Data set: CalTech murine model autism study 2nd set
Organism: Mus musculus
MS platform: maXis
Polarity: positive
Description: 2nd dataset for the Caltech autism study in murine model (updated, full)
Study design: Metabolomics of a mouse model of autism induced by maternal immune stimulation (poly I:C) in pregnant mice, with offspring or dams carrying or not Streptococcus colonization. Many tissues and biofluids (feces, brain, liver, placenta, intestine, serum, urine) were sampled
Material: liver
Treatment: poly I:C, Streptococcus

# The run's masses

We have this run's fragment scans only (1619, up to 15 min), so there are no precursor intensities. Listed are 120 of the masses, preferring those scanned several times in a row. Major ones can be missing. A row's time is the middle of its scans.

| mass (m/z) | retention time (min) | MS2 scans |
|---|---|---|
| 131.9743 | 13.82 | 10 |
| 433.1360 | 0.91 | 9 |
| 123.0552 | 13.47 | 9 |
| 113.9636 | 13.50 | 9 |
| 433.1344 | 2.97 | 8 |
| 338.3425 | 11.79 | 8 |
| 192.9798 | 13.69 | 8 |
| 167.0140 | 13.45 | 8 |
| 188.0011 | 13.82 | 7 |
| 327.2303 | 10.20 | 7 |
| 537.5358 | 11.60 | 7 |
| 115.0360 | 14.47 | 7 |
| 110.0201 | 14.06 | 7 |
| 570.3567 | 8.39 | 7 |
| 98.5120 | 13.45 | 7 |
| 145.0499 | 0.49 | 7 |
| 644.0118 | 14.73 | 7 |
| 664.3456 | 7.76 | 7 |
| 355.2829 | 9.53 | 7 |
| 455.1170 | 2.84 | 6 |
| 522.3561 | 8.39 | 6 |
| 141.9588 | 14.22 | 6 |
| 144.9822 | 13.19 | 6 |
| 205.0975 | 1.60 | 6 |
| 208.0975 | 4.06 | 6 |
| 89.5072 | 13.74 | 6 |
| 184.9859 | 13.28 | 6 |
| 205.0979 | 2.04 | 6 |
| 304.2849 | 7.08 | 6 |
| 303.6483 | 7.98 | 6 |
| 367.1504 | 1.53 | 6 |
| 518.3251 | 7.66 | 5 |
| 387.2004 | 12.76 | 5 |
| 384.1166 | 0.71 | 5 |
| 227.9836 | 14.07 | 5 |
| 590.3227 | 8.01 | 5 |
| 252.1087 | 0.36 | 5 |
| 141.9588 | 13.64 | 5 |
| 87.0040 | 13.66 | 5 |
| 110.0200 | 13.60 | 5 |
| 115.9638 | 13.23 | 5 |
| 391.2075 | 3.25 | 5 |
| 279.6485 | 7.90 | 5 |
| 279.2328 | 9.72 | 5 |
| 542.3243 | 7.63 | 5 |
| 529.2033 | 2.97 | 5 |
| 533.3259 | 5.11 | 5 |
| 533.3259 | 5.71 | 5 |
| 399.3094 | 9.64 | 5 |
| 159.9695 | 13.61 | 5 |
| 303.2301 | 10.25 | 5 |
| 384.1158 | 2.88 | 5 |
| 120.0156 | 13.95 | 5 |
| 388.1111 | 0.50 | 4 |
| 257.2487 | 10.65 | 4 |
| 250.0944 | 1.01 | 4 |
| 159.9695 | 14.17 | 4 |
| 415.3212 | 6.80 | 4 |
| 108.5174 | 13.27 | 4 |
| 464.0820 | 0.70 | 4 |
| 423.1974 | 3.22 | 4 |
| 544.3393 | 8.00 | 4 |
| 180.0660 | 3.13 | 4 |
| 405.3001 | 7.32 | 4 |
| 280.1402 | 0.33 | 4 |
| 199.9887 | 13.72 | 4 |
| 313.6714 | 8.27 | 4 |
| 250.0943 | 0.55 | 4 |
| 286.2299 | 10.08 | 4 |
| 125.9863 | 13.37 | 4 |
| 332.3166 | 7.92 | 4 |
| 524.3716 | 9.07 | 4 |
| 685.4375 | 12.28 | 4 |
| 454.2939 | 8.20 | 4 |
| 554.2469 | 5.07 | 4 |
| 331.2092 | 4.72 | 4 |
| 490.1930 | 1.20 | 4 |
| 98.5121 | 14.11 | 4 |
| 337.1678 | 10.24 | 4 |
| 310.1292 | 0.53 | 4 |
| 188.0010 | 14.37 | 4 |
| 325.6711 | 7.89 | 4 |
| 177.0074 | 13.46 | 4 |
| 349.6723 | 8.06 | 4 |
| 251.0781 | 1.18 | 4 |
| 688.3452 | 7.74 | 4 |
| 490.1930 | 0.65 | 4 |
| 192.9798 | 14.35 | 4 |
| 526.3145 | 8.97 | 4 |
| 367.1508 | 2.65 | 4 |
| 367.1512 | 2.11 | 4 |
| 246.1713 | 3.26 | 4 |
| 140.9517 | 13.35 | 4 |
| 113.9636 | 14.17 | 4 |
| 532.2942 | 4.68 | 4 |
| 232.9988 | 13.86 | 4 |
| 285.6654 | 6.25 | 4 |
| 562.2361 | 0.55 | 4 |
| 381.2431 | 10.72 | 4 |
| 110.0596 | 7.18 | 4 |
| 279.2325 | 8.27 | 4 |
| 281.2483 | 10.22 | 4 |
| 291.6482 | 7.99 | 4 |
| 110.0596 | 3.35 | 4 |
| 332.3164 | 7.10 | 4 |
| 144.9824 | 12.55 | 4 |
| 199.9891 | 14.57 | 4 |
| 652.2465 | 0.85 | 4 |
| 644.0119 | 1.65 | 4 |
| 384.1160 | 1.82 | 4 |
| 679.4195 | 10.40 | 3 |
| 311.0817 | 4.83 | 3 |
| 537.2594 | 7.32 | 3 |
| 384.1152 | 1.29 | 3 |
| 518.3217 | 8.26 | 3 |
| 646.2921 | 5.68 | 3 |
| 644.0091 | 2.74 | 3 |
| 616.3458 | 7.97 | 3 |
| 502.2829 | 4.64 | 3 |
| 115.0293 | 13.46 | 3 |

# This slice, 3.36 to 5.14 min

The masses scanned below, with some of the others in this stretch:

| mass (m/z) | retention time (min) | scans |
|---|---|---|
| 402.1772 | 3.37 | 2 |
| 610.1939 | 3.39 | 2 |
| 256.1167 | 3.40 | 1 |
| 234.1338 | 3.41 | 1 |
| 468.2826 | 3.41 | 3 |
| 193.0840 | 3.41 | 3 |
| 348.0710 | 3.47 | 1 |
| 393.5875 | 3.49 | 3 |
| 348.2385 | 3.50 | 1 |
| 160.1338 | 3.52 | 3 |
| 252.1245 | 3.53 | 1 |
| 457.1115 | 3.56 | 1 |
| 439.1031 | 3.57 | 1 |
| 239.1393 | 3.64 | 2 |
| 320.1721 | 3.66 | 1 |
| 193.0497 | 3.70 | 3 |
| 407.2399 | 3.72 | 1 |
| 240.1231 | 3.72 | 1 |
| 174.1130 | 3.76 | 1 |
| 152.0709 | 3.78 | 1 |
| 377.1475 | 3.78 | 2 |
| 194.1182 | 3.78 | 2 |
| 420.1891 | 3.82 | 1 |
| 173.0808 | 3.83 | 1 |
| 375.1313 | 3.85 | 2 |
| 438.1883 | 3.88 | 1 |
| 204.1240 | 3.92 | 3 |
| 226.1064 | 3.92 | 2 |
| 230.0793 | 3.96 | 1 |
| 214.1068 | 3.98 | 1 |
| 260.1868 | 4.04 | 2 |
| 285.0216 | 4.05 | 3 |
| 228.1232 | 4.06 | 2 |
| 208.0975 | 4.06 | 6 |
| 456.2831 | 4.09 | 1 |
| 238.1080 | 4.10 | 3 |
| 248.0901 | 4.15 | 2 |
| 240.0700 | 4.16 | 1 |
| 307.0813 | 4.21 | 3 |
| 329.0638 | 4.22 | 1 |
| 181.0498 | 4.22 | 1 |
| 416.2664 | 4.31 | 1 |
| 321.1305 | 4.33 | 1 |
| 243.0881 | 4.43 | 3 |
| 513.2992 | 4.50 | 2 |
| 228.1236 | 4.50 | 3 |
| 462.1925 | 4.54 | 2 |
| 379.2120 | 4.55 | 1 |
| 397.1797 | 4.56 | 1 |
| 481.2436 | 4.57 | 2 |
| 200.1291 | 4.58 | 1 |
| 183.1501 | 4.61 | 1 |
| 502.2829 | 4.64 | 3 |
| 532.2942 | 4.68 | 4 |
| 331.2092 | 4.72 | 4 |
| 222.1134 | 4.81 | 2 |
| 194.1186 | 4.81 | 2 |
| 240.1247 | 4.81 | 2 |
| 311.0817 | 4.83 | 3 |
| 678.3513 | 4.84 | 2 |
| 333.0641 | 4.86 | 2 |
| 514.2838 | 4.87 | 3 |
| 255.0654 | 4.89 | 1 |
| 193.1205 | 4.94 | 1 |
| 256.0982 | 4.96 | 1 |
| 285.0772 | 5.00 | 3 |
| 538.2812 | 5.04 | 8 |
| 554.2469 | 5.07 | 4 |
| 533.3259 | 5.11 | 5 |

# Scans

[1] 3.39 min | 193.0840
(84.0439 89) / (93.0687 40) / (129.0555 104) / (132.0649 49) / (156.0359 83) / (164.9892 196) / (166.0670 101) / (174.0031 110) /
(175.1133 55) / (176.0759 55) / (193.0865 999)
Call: Small ions: 129.0555 C6H9O3+, 84.0439 C4H6NO+. No formula scored well. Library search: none.

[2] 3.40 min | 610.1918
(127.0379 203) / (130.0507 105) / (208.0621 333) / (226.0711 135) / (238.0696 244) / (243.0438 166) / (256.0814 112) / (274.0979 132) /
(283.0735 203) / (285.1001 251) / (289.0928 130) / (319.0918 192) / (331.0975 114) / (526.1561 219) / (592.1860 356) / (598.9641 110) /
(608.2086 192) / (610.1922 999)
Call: Small ions: 130.0507 C5H8NO3+. No formula scored well. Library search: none.

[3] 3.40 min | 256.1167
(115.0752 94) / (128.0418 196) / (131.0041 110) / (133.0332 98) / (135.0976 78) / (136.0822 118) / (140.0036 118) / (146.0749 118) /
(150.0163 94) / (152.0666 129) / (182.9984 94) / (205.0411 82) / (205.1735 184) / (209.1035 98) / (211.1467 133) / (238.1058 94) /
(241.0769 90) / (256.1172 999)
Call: Ion formula probably C10H19NNaO5+. This ion alone may not settle the call.

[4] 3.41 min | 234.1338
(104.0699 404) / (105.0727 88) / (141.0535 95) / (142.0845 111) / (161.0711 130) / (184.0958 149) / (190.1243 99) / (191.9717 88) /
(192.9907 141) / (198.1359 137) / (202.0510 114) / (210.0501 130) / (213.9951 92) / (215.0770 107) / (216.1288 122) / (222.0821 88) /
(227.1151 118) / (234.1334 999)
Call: Ion formula probably C10H20NO5+. A better scan would help confirm this.

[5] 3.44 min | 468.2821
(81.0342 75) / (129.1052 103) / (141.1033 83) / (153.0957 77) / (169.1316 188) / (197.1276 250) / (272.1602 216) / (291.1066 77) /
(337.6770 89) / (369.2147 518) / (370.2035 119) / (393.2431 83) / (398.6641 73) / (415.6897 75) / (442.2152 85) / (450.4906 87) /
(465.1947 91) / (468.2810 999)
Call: Small ions: 141.1033 C7H13N2O+, 81.0342 C5H5O+. No formula scored well. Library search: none.

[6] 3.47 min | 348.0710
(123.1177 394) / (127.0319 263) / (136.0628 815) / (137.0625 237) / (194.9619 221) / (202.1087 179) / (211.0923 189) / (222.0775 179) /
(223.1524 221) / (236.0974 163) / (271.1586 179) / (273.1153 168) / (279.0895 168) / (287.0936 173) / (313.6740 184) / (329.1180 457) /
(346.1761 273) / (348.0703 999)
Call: Ion formula probably C10H15N5O7P+.

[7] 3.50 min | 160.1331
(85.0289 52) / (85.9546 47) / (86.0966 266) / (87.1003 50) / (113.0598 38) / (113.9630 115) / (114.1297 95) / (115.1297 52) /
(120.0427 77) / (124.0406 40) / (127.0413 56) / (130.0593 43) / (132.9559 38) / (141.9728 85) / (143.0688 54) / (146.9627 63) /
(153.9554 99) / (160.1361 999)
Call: Small ions: 86.0966 C5H12N+. No formula scored well. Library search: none.

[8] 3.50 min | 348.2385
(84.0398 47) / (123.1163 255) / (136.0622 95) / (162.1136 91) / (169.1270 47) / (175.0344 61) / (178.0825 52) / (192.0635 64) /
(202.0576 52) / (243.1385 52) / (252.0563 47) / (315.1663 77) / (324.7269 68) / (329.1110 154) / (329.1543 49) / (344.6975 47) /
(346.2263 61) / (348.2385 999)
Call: Small ions: 162.1136 C7H16NO3+, 123.1163 C9H15+. No formula scored well. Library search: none.

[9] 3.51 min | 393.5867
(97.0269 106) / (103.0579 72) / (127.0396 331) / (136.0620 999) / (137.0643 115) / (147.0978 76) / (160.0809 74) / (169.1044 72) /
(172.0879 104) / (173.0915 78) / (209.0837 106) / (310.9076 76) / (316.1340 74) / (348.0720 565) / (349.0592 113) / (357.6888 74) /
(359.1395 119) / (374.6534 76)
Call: Small ions: 127.0396 C6H7O3+. No formula scored well. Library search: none.

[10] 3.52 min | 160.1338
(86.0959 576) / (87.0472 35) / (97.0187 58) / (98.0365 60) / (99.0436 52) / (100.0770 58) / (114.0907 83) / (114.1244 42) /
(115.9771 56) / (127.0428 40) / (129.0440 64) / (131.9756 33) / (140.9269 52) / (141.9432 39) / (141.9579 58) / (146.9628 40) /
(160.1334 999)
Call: Composition C8H18NO2+; not identified further. Estimated probability 0.97.
Fragment ions:
86.0959: C5H12N+ (loss of C3H6O2)
114.0907: C6H12NO+ (loss of C2H6O)
160.1334: C8H18NO2+ precursor

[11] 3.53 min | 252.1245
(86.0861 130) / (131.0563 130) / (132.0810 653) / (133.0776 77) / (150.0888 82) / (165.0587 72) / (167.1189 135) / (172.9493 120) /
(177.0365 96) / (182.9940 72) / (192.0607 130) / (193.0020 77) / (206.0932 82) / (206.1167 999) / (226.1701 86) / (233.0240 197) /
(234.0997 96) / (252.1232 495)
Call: Small ions: 132.0810 C9H10N+. No formula scored well. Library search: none.

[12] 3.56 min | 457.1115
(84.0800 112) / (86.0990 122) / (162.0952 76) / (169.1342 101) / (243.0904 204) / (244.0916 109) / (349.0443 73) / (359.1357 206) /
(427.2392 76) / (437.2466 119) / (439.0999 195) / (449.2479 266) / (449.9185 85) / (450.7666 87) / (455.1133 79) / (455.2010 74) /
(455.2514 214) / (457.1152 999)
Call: Ion formula probably C17H22N4O9P+.

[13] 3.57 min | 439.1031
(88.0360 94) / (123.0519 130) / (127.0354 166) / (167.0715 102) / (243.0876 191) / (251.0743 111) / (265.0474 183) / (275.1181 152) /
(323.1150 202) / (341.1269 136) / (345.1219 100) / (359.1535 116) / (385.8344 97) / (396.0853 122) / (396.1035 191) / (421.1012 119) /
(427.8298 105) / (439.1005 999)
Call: Ion formula probably C17H20N4O8P+. This ion alone may not settle the call.

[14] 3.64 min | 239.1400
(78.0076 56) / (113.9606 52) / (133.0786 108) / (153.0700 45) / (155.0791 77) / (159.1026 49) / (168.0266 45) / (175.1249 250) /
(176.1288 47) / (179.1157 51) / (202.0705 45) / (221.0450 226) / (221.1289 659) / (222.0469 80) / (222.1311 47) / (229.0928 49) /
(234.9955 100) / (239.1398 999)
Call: Ion formula probably C12H19N2O3+.

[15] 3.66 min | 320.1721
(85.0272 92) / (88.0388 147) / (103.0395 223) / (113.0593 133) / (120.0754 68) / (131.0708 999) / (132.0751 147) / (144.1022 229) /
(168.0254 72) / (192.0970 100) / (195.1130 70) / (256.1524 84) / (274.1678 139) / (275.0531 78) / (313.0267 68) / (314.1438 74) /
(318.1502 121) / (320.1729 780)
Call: Ion formula probably C14H26NO7+. A better scan would help confirm this. Estimated probability 0.70.
Fragment ions:
88.0388: C3H6NO2+
103.0395: C4H7O3+
113.0593: C6H9O2+
131.0708: C6H11O3+
144.1022: C7H14NO2+
320.1729: C14H26NO7+ precursor

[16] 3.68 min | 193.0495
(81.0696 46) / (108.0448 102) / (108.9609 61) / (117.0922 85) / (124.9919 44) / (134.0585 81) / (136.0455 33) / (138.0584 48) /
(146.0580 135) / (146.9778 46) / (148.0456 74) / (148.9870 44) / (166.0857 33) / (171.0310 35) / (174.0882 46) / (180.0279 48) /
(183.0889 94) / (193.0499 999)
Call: Ion formula probably C10H9O4+. A better scan would help confirm this.

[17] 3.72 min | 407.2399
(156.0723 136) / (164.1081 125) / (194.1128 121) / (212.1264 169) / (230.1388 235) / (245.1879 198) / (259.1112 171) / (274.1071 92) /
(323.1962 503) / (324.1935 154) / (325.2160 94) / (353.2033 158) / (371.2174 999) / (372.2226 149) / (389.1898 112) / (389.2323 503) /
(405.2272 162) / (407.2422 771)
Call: Ion formula probably C18H35N2O8+. Estimated probability 0.57.
Fragment ions:
164.1081: C10H14NO+
230.1388: C11H20NO4+
323.1962: C17H27N2O4+
371.2174: C18H31N2O6+ (loss of 2 H2O)
407.2422: C18H35N2O8+ precursor

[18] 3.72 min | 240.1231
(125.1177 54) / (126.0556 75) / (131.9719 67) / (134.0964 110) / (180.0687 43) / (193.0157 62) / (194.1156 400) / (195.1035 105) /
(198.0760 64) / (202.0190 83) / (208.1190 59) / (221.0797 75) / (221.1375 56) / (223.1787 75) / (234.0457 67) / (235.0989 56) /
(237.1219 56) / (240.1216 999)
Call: Precursor loses C3H6 to 198.0760. Small ions: 134.0964 C9H12N+, 126.0556 C6H8NO2+. No formula scored well. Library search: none.

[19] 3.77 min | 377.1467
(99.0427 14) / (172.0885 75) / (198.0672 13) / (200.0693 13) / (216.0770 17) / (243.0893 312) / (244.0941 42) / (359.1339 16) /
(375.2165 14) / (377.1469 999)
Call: [M+H]+ of C17H20N4O6; best candidate, uncertain: Riboflavin, Cc1cc2nc3c(=O)[nH]c(=O)nc-3n(CC(O)C(O)C(O)CO)c2cc1C. Estimated probability 0.54. Likely class: Pteridines and derivatives.
Possible structures for C17H20N4O6 [M+H]+ (probability):
54% Riboflavin, Cc1cc2nc3c(=O)[nH]c(=O)nc-3n(CC(O)C(O)C(O)CO)c2cc1C
46% not listed
Fragment ions:
172.0885: C12H12O+•
198.0672: C11H8N3O+
216.0770: C11H10N3O2+
359.1339: C17H19N4O5+ (loss of H2O)
377.1469: C17H21N4O6+ precursor

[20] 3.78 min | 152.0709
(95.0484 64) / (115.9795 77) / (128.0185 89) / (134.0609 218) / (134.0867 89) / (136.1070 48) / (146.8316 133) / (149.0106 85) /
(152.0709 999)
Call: Composition C8H10NO2+; not identified further.

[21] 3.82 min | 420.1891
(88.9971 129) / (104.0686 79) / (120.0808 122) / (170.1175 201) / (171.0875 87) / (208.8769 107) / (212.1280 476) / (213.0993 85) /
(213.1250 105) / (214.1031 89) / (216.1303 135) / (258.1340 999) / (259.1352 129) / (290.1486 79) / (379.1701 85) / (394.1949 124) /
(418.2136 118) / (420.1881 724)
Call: Small ions: 171.0875 C6H11N4O2+, 120.0808 C8H10N+. No formula scored well. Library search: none.

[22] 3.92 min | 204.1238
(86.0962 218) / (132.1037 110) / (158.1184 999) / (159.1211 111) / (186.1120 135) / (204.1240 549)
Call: Composition C9H18NO4+; not identified further. Estimated probability 0.92. Likely class: Carboxylic acids and derivatives.
Fragment ions:
86.0962: C5H12N+
158.1184: C8H16NO2+ (loss of CH2O2)
186.1120: C9H16NO3+ (loss of H2O)
204.1240: C9H18NO4+ precursor

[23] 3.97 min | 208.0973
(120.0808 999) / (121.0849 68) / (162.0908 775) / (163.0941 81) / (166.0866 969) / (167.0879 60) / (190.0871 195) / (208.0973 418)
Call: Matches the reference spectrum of N-acetylphenylalanine. Formula C11H13NO3, ion [M+H]+, structure CC(=O)NC(Cc1ccccc1)C(=O)O. Belongs to Organic acids and derivatives / Carboxylic acids and derivatives.
Fragment ions:
120.0808: C8H10N+ phenylalanine immonium
162.0908: C10H12NO+ (loss of CH2O2)
166.0866: C9H12NO2+ (loss of C2H2O)
190.0871: C11H12NO2+ (loss of H2O)
208.0973: C11H14NO3+ precursor

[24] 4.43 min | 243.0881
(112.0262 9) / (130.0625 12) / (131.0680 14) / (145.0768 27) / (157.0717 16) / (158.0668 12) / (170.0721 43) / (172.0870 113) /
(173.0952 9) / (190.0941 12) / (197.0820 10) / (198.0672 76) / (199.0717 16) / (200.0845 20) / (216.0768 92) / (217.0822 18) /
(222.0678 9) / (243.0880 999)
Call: Level 3: C12H10N4O2 | [M+H]+ | lumichrome or isomer | Cc1cc2nc3[nH]c(=O)[nH]c(=O)c3nc2cc1C. Class: Organoheterocyclic compounds / Pteridines and derivatives.
Fragment ions:
145.0768: C9H9N2+ (loss of C3H2N2O2)
170.0721: C10H8N3+ (loss of C2H3NO2)
172.0870: C10H10N3+ (loss of C2HNO2)
197.0820: C11H9N4+ (loss of CH2O2)
198.0672: C11H8N3O+ (loss of CH3NO)
216.0768: C11H10N3O2+ (loss of HCN)
243.0880: C12H11N4O2+ precursor

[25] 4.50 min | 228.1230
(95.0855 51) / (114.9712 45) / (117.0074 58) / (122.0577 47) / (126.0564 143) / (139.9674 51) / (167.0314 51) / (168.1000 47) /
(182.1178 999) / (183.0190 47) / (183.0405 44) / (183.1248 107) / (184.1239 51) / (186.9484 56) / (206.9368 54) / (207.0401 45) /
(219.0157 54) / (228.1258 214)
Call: Composition C11H18NO4+; not identified further. Estimated probability 0.95. Likely class: Carboxylic acids and derivatives.
Fragment ions:
95.0855: C7H11+
182.1178: C10H16NO2+ (loss of CH2O2)
228.1258: C11H18NO4+ precursor

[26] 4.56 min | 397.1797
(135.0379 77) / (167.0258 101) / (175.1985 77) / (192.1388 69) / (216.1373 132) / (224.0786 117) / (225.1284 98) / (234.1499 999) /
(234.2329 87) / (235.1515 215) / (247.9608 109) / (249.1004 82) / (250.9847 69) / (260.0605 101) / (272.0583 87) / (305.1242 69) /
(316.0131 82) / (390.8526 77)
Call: Ion formula probably C19H29N2O5S+. Estimated probability 0.59.
Fragment ions:
192.1388: C12H18NO+
224.0786: C10H12N2O4+•
234.1499: C14H20NO2+
260.0605: C10H14NO5S+
272.0583: C11H14NO5S+

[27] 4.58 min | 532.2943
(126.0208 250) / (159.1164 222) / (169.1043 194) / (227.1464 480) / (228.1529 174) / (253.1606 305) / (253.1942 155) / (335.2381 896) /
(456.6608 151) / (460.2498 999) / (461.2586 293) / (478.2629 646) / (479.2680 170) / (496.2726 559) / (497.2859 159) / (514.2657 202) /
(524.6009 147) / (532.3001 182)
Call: Composition C26H46NO8S+; not identified further. Estimated probability 0.99. Likely class: Steroids and steroid derivatives.
Possible structures for C26H45NO8S [M+H]+ (probability):
19% CC(CCC(=O)NCCS(=O)(=O)O)C1CCC2C3C(O)CC4C(O)C(O)CCC4(C)C3CC(O)C12C
14% CCC12CCC(O)CC1C(O)C(O)C1C3CCC(C(C)CCC(=O)NCCS(=O)(=O)O)C3C(O)CC12
3% CC(CCC(=O)NCCS(=O)(=O)O)C1CCC2C3C(O)C(O)C4CC(O)CCC4(C)C3CC(O)C12C (in silico)
64% not listed
Fragment ions:
159.1164: C12H15+
169.1043: C10H17S+
227.1464: C13H23OS+
253.1606: C18H21O+
335.2381: C24H31O+
460.2498: C23H40O7S+•
461.2586: C23H41O7S+ (loss of C3H5NO)
478.2629: C26H40NO5S+ (loss of 3 H2O)
496.2726: C26H42NO6S+ (loss of 2 H2O)
532.3001: C26H46NO8S+ precursor

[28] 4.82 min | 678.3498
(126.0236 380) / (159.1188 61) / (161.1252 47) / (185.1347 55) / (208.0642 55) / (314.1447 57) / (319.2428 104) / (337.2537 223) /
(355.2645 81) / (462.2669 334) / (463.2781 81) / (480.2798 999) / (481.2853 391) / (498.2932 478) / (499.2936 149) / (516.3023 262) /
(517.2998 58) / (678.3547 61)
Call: C32H56NO12S+; most likely C32H55NO12S as [M+H]+. No structure assigned. A better scan would help confirm this. Estimated probability 0.75.
Possible structures for C32H55NO12S [M+H]+ (probability):
15% CC(CCC(=O)NCCS(=O)(=O)O)C1CCC2C3C(O)CC4CC(OC5OC(CO)C(O)C(O)C5O)CCC4(C)C3CC(O)C12C
85% not listed
Fragment ions:
208.0642: C7H14NO4S+
314.1447: C11H24NO9+
319.2428: C24H31+
337.2537: C24H33O+
355.2645: C24H35O2+
498.2932: C22H44NO11+
678.3547: C32H56NO12S+ precursor

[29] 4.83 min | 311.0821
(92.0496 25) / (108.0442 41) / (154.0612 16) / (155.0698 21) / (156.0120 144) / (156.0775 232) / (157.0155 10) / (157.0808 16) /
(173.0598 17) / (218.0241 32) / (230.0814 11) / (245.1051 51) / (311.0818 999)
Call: [M+H]+, C12H14N4O4S, COc1cc(NS(=O)(=O)c2ccc(N)cc2)nc(OC)n1, Sulfadimethoxine [level 2] Could also be Sulfadoxine (COc1ncnc(NS(=O)(=O)c2ccc(N)cc2)c1OC). Belongs to Benzene and substituted derivatives.
Fragment ions:
92.0496: C6H6N+
108.0442: C6H6NO+
154.0612: C6H8N3O2+
155.0698: C8H11O3+
156.0120: C6H6NO2S+
156.0775: C6H10N3O2+
218.0241: C6H8N3O4S+ (loss of C6H7N)
245.1051: C12H13N4O2+ (loss of H2O2S)
311.0818: C12H15N4O4S+ precursor

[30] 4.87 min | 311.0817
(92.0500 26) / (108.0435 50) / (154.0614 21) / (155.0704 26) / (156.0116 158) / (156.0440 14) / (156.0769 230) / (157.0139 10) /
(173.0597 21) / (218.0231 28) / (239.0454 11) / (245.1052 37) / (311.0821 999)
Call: [M+H]+, C12H14N4O4S, COc1cc(NS(=O)(=O)c2ccc(N)cc2)nc(OC)n1, Sulfadimethoxine [level 2] Could also be Sulfadoxine (COc1ncnc(NS(=O)(=O)c2ccc(N)cc2)c1OC). (Benzene and substituted derivatives).
Fragment ions:
92.0500: C6H6N+
108.0435: C4H4N4+•
154.0614: C6H8N3O2+
155.0704: C8H11O3+
156.0116: C6H6NO2S+
156.0769: C6H10N3O2+
218.0231: C6H8N3O4S+ (loss of C6H7N)
245.1052: C12H13N4O2+ (loss of H2O2S)
311.0821: C12H15N4O4S+ precursor

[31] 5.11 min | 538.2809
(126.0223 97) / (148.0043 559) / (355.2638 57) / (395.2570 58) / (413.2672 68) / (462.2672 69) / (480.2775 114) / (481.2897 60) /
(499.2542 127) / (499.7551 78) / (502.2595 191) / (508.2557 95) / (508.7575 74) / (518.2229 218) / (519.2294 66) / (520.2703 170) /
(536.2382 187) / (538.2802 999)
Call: C26H45NNaO7S+; most likely C26H45NO7S as [M+Na]+. No structure assigned. Estimated probability 0.98. Likely class: Steroids and steroid derivatives.
Fragment ions:
126.0223: C2H8NO3S+
148.0043: C2H7NNaO3S+
413.2672: C24H38NaO4+
520.2703: C26H43NNaO6S+ (loss of H2O)
538.2802: C26H45NNaO7S+ precursor

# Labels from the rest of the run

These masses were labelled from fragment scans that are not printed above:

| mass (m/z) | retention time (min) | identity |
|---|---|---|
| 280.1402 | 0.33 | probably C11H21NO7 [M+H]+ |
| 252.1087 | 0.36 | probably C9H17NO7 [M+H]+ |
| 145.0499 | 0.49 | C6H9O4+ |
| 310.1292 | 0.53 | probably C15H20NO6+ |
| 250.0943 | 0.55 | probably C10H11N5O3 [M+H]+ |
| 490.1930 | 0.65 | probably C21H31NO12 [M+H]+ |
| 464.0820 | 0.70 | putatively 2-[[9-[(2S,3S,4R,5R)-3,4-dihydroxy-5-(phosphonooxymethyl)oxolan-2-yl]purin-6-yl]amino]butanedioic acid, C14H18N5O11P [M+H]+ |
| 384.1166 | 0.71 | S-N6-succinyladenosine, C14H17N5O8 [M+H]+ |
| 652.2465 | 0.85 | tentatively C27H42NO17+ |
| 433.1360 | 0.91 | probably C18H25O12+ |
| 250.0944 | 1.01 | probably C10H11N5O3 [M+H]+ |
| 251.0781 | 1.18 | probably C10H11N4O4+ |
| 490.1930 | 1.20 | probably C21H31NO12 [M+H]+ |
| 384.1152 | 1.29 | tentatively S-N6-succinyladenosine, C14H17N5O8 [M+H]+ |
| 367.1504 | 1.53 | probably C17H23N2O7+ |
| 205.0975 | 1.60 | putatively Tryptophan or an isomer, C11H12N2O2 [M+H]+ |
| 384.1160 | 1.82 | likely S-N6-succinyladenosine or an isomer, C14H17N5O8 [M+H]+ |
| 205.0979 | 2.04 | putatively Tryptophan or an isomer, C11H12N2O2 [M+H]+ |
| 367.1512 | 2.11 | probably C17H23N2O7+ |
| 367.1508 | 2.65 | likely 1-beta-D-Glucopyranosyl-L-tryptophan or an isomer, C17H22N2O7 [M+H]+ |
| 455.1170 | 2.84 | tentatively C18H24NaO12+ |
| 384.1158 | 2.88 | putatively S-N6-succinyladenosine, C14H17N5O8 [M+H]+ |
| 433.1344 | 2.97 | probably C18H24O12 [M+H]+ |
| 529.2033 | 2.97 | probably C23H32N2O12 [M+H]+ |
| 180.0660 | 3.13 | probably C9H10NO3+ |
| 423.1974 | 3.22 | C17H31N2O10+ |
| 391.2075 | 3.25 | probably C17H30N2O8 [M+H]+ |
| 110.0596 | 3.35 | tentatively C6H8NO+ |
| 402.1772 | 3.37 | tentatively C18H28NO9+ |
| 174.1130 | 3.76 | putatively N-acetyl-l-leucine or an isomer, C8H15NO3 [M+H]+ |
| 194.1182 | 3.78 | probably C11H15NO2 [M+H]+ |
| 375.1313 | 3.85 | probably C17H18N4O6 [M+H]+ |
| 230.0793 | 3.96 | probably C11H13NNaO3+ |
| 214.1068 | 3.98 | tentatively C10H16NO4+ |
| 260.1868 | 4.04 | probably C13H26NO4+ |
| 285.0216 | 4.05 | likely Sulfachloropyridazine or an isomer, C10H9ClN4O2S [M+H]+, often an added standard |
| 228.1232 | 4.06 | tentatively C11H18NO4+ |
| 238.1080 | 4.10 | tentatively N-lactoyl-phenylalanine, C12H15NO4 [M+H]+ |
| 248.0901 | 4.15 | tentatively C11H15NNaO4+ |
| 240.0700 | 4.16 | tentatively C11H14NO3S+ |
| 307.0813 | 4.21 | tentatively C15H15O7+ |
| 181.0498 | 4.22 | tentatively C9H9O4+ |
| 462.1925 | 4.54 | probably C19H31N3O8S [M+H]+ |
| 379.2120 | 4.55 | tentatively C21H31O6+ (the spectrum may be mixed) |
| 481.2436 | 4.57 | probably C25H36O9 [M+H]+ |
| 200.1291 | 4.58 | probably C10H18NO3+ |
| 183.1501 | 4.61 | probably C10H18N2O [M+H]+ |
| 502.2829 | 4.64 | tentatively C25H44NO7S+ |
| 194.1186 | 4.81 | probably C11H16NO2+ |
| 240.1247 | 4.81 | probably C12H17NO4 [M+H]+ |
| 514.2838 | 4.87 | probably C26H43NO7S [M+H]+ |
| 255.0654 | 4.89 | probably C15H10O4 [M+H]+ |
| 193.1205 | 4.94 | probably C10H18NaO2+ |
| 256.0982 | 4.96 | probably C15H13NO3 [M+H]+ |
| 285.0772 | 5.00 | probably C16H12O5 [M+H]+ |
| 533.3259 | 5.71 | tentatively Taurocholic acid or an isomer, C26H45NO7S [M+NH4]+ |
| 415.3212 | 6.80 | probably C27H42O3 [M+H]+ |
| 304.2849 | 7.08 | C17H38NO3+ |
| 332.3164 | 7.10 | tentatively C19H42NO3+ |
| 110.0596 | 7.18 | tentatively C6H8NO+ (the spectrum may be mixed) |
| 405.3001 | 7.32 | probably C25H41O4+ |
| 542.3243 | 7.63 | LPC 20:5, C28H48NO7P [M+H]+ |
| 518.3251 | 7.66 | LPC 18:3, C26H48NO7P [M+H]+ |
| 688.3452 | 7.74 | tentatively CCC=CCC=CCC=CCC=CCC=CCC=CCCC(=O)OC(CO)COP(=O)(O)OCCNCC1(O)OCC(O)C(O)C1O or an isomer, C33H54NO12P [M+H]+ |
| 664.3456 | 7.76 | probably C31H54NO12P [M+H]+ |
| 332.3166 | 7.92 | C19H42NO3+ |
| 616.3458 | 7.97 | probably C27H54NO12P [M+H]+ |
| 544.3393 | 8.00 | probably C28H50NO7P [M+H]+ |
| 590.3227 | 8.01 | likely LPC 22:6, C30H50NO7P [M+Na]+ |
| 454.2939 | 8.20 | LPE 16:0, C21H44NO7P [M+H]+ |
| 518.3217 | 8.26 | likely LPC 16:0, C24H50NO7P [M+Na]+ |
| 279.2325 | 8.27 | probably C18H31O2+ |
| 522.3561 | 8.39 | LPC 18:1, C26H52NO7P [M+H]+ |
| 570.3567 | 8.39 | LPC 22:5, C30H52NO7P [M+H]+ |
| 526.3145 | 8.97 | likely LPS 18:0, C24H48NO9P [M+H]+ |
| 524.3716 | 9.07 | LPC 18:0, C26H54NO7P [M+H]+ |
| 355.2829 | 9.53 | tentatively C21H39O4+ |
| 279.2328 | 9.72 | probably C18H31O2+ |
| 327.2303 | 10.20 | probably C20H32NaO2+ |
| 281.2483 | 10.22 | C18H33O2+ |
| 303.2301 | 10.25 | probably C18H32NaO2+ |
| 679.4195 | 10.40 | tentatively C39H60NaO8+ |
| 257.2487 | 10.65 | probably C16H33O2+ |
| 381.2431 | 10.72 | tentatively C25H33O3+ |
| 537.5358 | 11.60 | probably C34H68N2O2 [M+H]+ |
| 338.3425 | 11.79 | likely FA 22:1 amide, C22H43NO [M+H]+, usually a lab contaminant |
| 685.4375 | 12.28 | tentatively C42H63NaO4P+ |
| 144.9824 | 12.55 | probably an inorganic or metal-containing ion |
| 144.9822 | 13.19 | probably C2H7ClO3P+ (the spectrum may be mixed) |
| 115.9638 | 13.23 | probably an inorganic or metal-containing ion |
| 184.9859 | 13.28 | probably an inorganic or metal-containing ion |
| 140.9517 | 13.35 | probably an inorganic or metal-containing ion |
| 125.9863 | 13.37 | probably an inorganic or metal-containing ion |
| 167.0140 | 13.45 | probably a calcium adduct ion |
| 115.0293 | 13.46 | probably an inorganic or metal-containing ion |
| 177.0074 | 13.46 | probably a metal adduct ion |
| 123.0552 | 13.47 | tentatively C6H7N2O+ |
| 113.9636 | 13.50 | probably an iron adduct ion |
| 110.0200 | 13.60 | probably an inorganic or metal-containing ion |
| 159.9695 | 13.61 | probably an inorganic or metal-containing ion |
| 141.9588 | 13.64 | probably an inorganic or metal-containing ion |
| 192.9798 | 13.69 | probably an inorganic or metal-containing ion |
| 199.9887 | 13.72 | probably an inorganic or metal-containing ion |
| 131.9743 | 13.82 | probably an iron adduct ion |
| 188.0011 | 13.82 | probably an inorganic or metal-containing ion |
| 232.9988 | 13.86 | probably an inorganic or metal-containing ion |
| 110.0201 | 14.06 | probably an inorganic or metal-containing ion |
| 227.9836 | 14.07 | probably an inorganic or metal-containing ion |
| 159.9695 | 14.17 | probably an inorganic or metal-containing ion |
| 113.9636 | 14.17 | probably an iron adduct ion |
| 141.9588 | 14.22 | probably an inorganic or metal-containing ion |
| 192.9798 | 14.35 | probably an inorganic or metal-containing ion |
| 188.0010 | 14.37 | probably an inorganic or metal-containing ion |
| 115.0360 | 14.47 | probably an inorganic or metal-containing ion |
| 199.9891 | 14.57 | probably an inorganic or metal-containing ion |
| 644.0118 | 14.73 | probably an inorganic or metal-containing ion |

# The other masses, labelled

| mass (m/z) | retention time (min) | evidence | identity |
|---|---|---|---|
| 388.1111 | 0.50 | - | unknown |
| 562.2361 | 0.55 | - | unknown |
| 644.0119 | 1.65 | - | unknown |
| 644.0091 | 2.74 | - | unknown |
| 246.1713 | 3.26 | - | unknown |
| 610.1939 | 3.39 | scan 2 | unknown |
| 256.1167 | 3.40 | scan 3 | tentatively C10H19NNaO5+ |
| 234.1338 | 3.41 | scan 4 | tentatively C10H20NO5+ |
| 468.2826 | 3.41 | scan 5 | unknown |
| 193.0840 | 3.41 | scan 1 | unknown |
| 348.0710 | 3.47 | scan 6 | tentatively C10H15N5O7P+ |
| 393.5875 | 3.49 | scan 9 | unknown |
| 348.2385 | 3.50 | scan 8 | unknown |
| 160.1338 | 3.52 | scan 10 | C8H18NO2+ |
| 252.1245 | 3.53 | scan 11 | unknown |
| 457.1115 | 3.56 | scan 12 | tentatively C17H22N4O9P+ |
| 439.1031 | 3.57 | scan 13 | tentatively C17H20N4O8P+ |
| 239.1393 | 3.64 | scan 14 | tentatively C12H19N2O3+ |
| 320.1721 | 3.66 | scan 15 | tentatively C14H26NO7+ |
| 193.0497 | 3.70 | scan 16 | tentatively C10H9O4+ |
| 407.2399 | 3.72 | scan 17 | tentatively C18H35N2O8+ |
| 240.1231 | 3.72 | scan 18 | unknown |
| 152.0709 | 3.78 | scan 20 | probably C8H10NO2+ |
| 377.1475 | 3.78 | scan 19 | tentatively Riboflavin, C17H20N4O6 [M+H]+ |
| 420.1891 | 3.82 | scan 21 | unknown |
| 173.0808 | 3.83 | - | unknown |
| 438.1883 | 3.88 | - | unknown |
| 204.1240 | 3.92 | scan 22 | C9H18NO4+ |
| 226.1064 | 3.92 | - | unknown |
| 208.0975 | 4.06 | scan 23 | putatively N-acetylphenylalanine, C11H13NO3 [M+H]+ |
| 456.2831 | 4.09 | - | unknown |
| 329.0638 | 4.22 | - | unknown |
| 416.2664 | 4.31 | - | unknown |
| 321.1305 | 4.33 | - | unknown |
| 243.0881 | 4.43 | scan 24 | tentatively lumichrome or an isomer, C12H10N4O2 [M+H]+ |
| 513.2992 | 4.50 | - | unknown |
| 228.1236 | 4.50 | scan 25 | C11H18NO4+ |
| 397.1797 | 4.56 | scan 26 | tentatively C19H29N2O5S+ |
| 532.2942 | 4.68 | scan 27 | C26H46NO8S+ |
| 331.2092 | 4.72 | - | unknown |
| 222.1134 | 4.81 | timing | probably [M+H-H2O]+ of the molecule that gives 240.1247 (C12H17NO4) |
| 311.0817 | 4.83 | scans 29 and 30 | putatively Sulfadimethoxine or an isomer, C12H14N4O4S [M+H]+, often an added standard |
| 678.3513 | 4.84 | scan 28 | probably C32H55NO12S [M+H]+ |
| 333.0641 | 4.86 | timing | probably [M+Na]+ of the molecule that gives 311.0817 (putatively Sulfadimethoxine or an isomer), often an added standard |
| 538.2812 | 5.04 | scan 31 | probably C26H45NO7S [M+Na]+ |
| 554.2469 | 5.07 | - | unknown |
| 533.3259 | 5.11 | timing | probably [M+NH4]+ of the molecule that gives 538.2812 (C26H45NO7S) |
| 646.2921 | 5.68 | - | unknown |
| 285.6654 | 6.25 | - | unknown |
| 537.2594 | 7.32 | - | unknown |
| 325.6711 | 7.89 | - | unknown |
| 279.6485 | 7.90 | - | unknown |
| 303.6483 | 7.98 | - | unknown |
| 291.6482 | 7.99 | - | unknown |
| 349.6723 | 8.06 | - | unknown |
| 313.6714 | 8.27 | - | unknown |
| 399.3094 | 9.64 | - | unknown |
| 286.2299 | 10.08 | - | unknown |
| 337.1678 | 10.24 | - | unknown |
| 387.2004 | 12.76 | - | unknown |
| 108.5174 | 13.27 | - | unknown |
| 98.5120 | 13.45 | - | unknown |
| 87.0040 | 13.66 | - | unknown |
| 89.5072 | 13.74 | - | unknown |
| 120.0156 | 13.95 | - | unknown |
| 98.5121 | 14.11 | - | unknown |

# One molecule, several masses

- At 4.81 min, 2 masses probably come from one molecule, C12H17NO4: 240.1247 [M+H]+ and 222.1134 [M+H-H2O]+.
- At 4.83 min, 2 masses probably come from one molecule, putatively Sulfadimethoxine or an isomer (C12H14N4O4S), often an added standard: 311.0817 [M+H]+ and 333.0641 [M+Na]+.
- At 5.04 min, 2 masses probably come from one molecule, C26H45NO7S: 538.2812 [M+Na]+ and 533.3259 [M+NH4]+.